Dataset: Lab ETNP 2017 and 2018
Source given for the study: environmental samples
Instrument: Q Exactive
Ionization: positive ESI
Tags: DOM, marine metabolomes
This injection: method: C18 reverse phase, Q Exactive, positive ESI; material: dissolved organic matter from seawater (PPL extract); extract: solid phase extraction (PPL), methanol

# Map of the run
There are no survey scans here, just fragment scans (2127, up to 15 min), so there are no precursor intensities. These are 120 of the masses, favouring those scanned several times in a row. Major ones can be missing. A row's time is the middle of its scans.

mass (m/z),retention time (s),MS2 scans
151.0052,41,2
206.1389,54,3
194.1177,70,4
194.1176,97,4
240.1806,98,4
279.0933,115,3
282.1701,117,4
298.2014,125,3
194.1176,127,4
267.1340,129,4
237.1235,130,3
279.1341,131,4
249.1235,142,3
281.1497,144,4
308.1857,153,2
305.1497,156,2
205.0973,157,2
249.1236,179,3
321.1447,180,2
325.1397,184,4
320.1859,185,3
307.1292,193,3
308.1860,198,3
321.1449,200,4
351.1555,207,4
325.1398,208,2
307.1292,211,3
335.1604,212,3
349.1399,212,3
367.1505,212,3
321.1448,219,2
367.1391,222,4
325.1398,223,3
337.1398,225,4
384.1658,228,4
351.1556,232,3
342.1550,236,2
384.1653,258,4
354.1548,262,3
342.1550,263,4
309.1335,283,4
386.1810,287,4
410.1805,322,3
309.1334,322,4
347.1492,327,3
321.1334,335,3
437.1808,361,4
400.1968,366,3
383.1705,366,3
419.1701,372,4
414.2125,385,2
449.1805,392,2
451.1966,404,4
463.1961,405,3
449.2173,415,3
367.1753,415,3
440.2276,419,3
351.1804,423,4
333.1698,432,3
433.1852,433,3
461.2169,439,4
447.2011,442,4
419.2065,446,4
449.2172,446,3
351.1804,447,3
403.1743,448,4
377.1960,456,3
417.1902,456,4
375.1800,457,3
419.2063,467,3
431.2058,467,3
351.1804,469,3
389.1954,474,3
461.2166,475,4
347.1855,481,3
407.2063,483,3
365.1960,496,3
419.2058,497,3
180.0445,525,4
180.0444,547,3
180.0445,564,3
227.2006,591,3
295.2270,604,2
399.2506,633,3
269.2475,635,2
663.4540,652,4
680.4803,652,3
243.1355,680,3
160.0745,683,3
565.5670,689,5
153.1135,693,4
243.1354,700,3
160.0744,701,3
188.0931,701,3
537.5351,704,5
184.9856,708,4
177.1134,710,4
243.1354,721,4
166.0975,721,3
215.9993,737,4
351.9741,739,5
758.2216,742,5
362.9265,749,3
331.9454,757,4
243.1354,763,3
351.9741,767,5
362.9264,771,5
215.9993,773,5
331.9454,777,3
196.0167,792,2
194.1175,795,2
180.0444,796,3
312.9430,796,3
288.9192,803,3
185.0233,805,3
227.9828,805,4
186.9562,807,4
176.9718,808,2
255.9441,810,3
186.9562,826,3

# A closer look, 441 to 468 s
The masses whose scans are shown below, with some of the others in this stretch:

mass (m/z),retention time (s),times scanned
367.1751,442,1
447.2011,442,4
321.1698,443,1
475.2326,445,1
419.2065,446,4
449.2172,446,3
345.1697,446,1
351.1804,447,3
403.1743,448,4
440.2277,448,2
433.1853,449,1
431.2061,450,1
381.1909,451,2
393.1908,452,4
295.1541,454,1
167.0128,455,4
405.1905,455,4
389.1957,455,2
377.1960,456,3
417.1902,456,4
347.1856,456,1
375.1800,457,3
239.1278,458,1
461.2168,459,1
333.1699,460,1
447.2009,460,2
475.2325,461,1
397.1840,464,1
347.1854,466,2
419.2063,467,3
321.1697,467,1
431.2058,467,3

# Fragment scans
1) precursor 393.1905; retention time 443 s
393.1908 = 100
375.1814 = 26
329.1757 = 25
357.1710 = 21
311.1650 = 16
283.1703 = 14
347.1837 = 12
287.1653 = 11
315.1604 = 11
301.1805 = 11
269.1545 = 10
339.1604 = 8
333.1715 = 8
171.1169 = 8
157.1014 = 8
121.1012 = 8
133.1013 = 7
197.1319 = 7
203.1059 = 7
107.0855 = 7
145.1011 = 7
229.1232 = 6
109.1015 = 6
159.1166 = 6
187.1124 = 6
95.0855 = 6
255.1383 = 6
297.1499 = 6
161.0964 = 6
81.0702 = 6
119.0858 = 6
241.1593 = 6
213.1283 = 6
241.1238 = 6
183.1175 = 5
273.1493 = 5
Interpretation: Likely formula C21H28O7 ([M+H]+, ion C21H29O7+). Likely class: Prenol lipids.
Peak formulas, by exact mass: m/z 81.0702 C6H9+ | m/z 95.0855 C7H11+ | m/z 107.0855 C8H11+ | m/z 109.1015 C8H13+ | m/z 119.0858 C9H11+ | m/z 121.1012 C9H13+ | m/z 133.1013 C10H13+ | m/z 145.1011 C11H13+ | m/z 157.1014 C12H13+ | m/z 159.1166 C12H15+ | m/z 161.0964 C11H13O+ | m/z 171.1169 C13H15+ | m/z 183.1175 C14H15+ | m/z 187.1124 C13H15O+ | m/z 197.1319 C15H17+ | m/z 203.1059 C13H15O2+ | m/z 213.1283 C15H17O+ | m/z 229.1232 C15H17O2+ | m/z 241.1593 C17H21O+ | m/z 255.1383 C17H19O2+ | m/z 269.1545 C18H21O2+ | m/z 273.1493 C17H21O3+ | m/z 283.1703 C19H23O2+ | m/z 287.1653 C18H23O3+ | m/z 301.1805 C19H25O3+ (loss of C2H4O4) | m/z 311.1650 C20H23O3+ | m/z 315.1604 C19H23O4+ (loss of C2H6O3) | m/z 329.1757 C20H25O4+ (loss of CH2O2 + H2O) | m/z 339.1604 C21H23O4+ (loss of 3 H2O) | m/z 357.1710 C21H25O5+ (loss of 2 H2O) | m/z 375.1814 C21H27O6+ (loss of H2O) | m/z 393.1908 C21H29O7+ (precursor)

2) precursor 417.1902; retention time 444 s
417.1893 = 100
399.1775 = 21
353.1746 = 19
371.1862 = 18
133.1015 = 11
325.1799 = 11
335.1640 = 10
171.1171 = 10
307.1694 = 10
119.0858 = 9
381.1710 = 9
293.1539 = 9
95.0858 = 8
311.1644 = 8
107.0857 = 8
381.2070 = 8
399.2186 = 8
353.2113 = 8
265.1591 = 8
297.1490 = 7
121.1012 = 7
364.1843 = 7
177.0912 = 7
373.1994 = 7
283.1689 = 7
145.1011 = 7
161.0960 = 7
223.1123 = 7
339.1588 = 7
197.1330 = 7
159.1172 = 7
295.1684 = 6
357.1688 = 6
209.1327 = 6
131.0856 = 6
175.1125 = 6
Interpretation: Composition C23H29O7+; not identified further. This scan alone may not settle the call.
Peak formulas, by exact mass: m/z 95.0858 C7H11+ | m/z 107.0857 C8H11+ | m/z 119.0858 C9H11+ | m/z 121.1012 C9H13+ | m/z 131.0856 C10H11+ | m/z 133.1015 C10H13+ | m/z 145.1011 C11H13+ | m/z 159.1172 C12H15+ | m/z 161.0960 C11H13O+ | m/z 171.1171 C13H15+ | m/z 175.1125 C12H15O+ | m/z 177.0912 C11H13O2+ | m/z 197.1330 C15H17+ | m/z 209.1327 C16H17+ | m/z 223.1123 C16H15O+ | m/z 265.1591 C19H21O+ | m/z 283.1689 C19H23O2+ | m/z 293.1539 C20H21O2+ | m/z 297.1490 C19H21O3+ | m/z 307.1694 C21H23O2+ | m/z 311.1644 C20H23O3+ | m/z 325.1799 C21H25O3+ (loss of C2H4O4) | m/z 335.1640 C22H23O3+ | m/z 339.1588 C21H23O4+ (loss of C2H6O3) | m/z 353.1746 C22H25O4+ (loss of CH2O2 + H2O) | m/z 357.1688 C21H25O5+ (loss of C2H4O2) | m/z 371.1862 C22H27O5+ (loss of CH2O2) | m/z 381.1710 C23H25O5+ (loss of 2 H2O) | m/z 417.1893 C23H29O7+ (precursor)

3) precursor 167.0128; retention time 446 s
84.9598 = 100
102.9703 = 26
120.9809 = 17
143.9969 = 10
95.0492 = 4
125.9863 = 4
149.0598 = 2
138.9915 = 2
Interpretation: Reads as inorganic or metal-containing ion.

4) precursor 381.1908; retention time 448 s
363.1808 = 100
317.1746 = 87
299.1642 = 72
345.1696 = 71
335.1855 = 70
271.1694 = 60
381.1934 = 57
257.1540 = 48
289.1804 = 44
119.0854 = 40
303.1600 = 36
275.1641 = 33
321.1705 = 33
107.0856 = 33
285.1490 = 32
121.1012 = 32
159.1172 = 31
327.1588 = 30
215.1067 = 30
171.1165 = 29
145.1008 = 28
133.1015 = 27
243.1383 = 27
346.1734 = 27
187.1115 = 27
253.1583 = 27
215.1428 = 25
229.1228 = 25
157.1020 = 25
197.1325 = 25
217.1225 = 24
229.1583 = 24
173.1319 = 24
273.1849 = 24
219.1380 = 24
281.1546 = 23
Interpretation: Likely formula C20H28O7 ([M+H]+, ion C20H29O7+).
Peak formulas, by exact mass: m/z 107.0856 C8H11+ | m/z 119.0854 C9H11+ | m/z 121.1012 C9H13+ | m/z 133.1015 C10H13+ | m/z 145.1008 C11H13+ | m/z 157.1020 C12H13+ | m/z 159.1172 C12H15+ | m/z 171.1165 C13H15+ | m/z 173.1319 C13H17+ | m/z 187.1115 C13H15O+ | m/z 197.1325 C15H17+ | m/z 215.1067 C14H15O2+ | m/z 215.1428 C15H19O+ | m/z 217.1225 C14H17O2+ | m/z 219.1380 C14H19O2+ | m/z 229.1228 C15H17O2+ | m/z 229.1583 C16H21O+ | m/z 243.1383 C16H19O2+ | m/z 253.1583 C18H21O+ | m/z 257.1540 C17H21O2+ | m/z 271.1694 C18H23O2+ | m/z 273.1849 C18H25O2+ | m/z 275.1641 C17H23O3+ | m/z 281.1546 C19H21O2+ | m/z 285.1490 C18H21O3+ | m/z 289.1804 C18H25O3+ (loss of C2H4O4) | m/z 299.1642 C19H23O3+ | m/z 303.1600 C18H23O4+ (loss of C2H6O3) | m/z 317.1746 C19H25O4+ (loss of CH2O2 + H2O) | m/z 321.1705 C18H25O5+ (loss of C2H4O2) | m/z 327.1588 C20H23O4+ (loss of 3 H2O) | m/z 335.1855 C19H27O5+ (loss of CH2O2) | m/z 345.1696 C20H25O5+ (loss of 2 H2O) | m/z 363.1808 C20H27O6+ (loss of H2O) | m/z 381.1934 C20H29O7+ (precursor)

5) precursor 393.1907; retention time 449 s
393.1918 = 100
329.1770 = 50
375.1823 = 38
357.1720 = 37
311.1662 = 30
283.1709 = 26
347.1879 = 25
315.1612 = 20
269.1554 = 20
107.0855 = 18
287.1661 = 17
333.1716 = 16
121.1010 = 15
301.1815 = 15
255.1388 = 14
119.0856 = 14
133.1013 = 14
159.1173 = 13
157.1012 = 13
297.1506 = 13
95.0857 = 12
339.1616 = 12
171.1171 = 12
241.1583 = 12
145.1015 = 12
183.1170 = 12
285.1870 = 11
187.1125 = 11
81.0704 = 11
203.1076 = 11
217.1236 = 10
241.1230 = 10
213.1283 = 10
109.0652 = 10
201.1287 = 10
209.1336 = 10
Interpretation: Likely formula C21H28O7 ([M+H]+, ion C21H29O7+).

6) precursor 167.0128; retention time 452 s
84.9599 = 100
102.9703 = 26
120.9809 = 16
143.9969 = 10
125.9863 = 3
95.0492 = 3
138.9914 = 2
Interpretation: Reads as inorganic or metal-containing ion.

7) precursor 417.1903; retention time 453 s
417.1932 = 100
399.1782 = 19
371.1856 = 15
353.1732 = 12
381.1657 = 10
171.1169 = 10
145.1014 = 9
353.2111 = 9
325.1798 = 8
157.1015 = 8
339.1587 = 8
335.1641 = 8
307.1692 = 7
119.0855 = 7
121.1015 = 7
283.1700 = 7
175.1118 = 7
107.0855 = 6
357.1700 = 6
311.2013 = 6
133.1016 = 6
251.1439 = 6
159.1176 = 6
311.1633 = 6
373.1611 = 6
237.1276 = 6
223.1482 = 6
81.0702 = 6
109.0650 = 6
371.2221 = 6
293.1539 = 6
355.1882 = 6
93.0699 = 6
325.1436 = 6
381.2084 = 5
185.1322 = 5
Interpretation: Composition C23H29O7+; not identified further. This scan alone may not settle the call.
Peak formulas, by exact mass: m/z 81.0702 C6H9+ | m/z 93.0699 C7H9+ | m/z 107.0855 C8H11+ | m/z 109.0650 C7H9O+ | m/z 119.0855 C9H11+ | m/z 121.1015 C9H13+ | m/z 133.1016 C10H13+ | m/z 145.1014 C11H13+ | m/z 157.1015 C12H13+ | m/z 159.1176 C12H15+ | m/z 171.1169 C13H15+ | m/z 175.1118 C12H15O+ | m/z 185.1322 C14H17+ | m/z 223.1482 C17H19+ | m/z 237.1276 C17H17O+ | m/z 251.1439 C18H19O+ | m/z 283.1700 C19H23O2+ | m/z 293.1539 C20H21O2+ | m/z 307.1692 C21H23O2+ | m/z 311.1633 C20H23O3+ | m/z 311.2013 C21H27O2+ | m/z 325.1436 C20H21O4+ (loss of C3H8O3) | m/z 325.1798 C21H25O3+ (loss of C2H4O4) | m/z 335.1641 C22H23O3+ | m/z 339.1587 C21H23O4+ (loss of C2H6O3) | m/z 357.1700 C21H25O5+ (loss of C2H4O2) | m/z 371.1856 C22H27O5+ (loss of CH2O2) | m/z 417.1932 C23H29O7+ (precursor)

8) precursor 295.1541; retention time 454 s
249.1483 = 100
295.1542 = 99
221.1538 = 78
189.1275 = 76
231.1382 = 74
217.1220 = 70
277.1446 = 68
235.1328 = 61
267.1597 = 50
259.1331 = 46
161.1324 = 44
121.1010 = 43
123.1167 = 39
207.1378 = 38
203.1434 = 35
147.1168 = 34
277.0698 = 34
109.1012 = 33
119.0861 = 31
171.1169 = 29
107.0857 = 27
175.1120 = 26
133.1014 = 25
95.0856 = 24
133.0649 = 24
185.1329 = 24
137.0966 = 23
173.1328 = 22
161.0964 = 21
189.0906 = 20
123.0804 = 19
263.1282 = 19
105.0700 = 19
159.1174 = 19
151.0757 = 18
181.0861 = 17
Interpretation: Likely formula C16H22O5 ([M+H]+, ion C16H23O5+).
Peak formulas, by exact mass: m/z 95.0856 C7H11+ | m/z 105.0700 C8H9+ | m/z 107.0857 C8H11+ | m/z 109.1012 C8H13+ | m/z 119.0861 C9H11+ | m/z 121.1010 C9H13+ | m/z 123.0804 C8H11O+ | m/z 123.1167 C9H15+ | m/z 133.0649 C9H9O+ | m/z 133.1014 C10H13+ | m/z 137.0966 C9H13O+ | m/z 147.1168 C11H15+ | m/z 151.0757 C9H11O2+ | m/z 159.1174 C12H15+ | m/z 161.0964 C11H13O+ | m/z 161.1324 C12H17+ | m/z 171.1169 C13H15+ | m/z 173.1328 C13H17+ | m/z 175.1120 C12H15O+ | m/z 181.0861 C10H13O3+ | m/z 185.1329 C14H17+ | m/z 189.0906 C12H13O2+ | m/z 189.1275 C13H17O+ | m/z 203.1434 C14H19O+ (loss of C2H4O4) | m/z 207.1378 C13H19O2+ (loss of C3H4O3) | m/z 217.1220 C14H17O2+ (loss of C2H6O3) | m/z 221.1538 C14H21O2+ (loss of C2H2O3) | m/z 231.1382 C15H19O2+ (loss of CH2O2 + H2O) | m/z 235.1328 C14H19O3+ (loss of C2H4O2) | m/z 249.1483 C15H21O3+ (loss of CH2O2) | m/z 259.1331 C16H19O3+ (loss of 2 H2O) | m/z 263.1282 C15H19O4+ (loss of CH4O) | m/z 267.1597 C15H23O4+ (loss of CO) | m/z 277.1446 C16H21O4+ (loss of H2O) | m/z 295.1542 C16H23O5+ (precursor)

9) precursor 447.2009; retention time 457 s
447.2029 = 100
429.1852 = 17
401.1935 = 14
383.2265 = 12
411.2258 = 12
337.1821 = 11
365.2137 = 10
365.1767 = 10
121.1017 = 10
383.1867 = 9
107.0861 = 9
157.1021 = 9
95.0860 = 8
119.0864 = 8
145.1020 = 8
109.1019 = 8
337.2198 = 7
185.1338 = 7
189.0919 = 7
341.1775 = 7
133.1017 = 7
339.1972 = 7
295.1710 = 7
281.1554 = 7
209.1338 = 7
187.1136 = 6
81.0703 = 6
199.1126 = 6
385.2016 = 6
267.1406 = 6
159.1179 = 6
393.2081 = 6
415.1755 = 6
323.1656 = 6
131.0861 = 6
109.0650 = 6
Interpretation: Composition C24H31O8+; not identified further.

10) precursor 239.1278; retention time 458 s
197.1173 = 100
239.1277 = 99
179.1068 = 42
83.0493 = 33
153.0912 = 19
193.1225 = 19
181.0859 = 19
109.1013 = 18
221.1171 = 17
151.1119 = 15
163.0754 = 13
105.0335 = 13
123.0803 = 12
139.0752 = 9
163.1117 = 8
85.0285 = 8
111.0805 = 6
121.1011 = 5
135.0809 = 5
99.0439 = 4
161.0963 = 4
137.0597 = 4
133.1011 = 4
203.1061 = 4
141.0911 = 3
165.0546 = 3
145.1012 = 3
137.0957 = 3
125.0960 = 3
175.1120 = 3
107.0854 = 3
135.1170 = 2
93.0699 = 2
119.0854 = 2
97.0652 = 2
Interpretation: Likely formula C13H18O4 ([M+H]+, ion C13H19O4+).
Peak formulas, by exact mass: m/z 83.0493 C5H7O+ | m/z 85.0285 C4H5O2+ | m/z 99.0439 C5H7O2+ | m/z 105.0335 C7H5O+ | m/z 109.1013 C8H13+ | m/z 111.0805 C7H11O+ | m/z 121.1011 C9H13+ | m/z 123.0803 C8H11O+ | m/z 135.0809 C9H11O+ | m/z 139.0752 C8H11O2+ | m/z 151.1119 C10H15O+ (loss of C3H4O3) | m/z 153.0912 C9H13O2+ (loss of C4H6O2) | m/z 161.0963 C11H13O+ (loss of C2H6O3) | m/z 163.0754 C10H11O2+ (loss of C3H8O2) | m/z 163.1117 C11H15O+ (loss of C2H4O3) | m/z 179.1068 C11H15O2+ (loss of C2H4O2) | m/z 181.0859 C10H13O3+ (loss of C3H6O) | m/z 193.1225 C12H17O2+ (loss of CH2O2) | m/z 197.1173 C11H17O3+ (loss of C2H2O) | m/z 221.1171 C13H17O3+ (loss of H2O) | m/z 239.1277 C13H19O4+ (precursor)

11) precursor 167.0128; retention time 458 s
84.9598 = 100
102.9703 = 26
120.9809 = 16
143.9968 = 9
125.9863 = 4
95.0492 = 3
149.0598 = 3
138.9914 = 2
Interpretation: Reads as inorganic or metal-containing ion.

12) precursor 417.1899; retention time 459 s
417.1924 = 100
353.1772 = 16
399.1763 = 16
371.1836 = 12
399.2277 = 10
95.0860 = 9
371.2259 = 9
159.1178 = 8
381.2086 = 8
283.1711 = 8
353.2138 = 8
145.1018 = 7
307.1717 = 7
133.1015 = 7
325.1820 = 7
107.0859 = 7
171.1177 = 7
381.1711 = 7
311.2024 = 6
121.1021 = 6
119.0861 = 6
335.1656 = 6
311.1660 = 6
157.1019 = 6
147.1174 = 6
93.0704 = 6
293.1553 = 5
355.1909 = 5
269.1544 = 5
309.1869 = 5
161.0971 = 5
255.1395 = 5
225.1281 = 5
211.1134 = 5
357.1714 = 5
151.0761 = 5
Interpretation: Best ion formula, uncertain: C23H29O7+. This scan alone may not settle the call.

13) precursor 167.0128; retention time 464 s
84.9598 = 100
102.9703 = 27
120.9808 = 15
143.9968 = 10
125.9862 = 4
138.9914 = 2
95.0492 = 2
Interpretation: Reads as inorganic or metal-containing ion.

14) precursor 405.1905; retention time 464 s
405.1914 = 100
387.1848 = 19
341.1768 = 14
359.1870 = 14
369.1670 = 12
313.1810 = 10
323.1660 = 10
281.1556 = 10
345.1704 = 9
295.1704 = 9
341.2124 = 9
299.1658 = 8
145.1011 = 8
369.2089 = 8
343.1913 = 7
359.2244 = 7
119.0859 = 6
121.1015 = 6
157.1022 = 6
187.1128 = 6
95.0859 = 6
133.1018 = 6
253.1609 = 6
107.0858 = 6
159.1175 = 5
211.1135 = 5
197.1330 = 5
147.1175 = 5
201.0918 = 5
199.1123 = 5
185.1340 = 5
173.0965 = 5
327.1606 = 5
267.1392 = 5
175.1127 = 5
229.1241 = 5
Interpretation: Likely formula C22H28O7 ([M+H]+, ion C22H29O7+).
Peak formulas, by exact mass: m/z 95.0859 C7H11+ | m/z 107.0858 C8H11+ | m/z 119.0859 C9H11+ | m/z 121.1015 C9H13+ | m/z 133.1018 C10H13+ | m/z 145.1011 C11H13+ | m/z 147.1175 C11H15+ | m/z 157.1022 C12H13+ | m/z 159.1175 C12H15+ | m/z 173.0965 C12H13O+ | m/z 175.1127 C12H15O+ | m/z 187.1128 C13H15O+ | m/z 197.1330 C15H17+ | m/z 199.1123 C14H15O+ | m/z 201.0918 C13H13O2+ | m/z 295.1704 C20H23O2+ | m/z 313.1810 C20H25O3+ (loss of C2H4O4) | m/z 343.1913 C21H27O4+ (loss of CH2O3) | m/z 345.1704 C20H25O5+ (loss of C2H4O2) | m/z 405.1914 C22H29O7+ (precursor)

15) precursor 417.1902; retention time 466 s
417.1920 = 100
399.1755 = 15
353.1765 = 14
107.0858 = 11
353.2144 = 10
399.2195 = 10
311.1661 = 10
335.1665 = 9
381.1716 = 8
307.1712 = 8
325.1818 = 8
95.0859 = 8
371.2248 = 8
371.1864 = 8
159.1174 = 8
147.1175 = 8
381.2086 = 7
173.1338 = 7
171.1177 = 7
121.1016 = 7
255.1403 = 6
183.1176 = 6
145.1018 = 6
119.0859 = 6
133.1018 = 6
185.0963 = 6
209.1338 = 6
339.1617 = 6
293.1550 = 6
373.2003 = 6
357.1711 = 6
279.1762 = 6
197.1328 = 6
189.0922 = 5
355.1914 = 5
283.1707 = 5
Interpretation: Composition C23H29O7+; not identified further. This scan alone may not settle the call.

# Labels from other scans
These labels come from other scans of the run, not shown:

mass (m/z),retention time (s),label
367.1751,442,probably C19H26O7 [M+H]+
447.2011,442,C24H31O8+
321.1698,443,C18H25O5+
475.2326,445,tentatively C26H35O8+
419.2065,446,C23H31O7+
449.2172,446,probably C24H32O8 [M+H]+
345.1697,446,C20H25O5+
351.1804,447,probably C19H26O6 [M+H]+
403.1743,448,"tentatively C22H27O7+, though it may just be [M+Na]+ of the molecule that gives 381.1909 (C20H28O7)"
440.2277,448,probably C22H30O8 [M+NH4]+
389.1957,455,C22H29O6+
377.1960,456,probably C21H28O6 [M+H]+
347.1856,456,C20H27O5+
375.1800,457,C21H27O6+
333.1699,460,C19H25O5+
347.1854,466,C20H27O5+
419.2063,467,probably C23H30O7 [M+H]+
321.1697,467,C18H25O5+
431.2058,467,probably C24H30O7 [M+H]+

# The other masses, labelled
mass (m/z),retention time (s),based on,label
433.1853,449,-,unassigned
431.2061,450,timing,probably [M+H-H2O]+ of the molecule that gives 449.2172 (C24H32O8)
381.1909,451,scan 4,probably C20H28O7 [M+H]+
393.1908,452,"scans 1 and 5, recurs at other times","probably C21H28O7 [M+H]+ (perhaps background, or a peak's tail)"
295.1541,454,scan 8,probably C16H22O5 [M+H]+
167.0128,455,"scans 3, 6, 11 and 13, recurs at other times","probably an inorganic or metal-containing ion (perhaps background, or a peak's tail)"
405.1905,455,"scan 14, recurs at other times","probably C22H28O7 [M+H]+ (perhaps background, or a peak's tail)"
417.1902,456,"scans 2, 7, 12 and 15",probably C23H29O7+
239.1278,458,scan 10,probably C13H18O4 [M+H]+
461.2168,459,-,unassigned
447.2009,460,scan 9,probably C24H31O8+
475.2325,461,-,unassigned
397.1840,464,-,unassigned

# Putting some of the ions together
- At 446 s, 2 masses probably come from one molecule, C24H32O8: 449.2172 [M+H]+ and 431.2061 [M+H-H2O]+.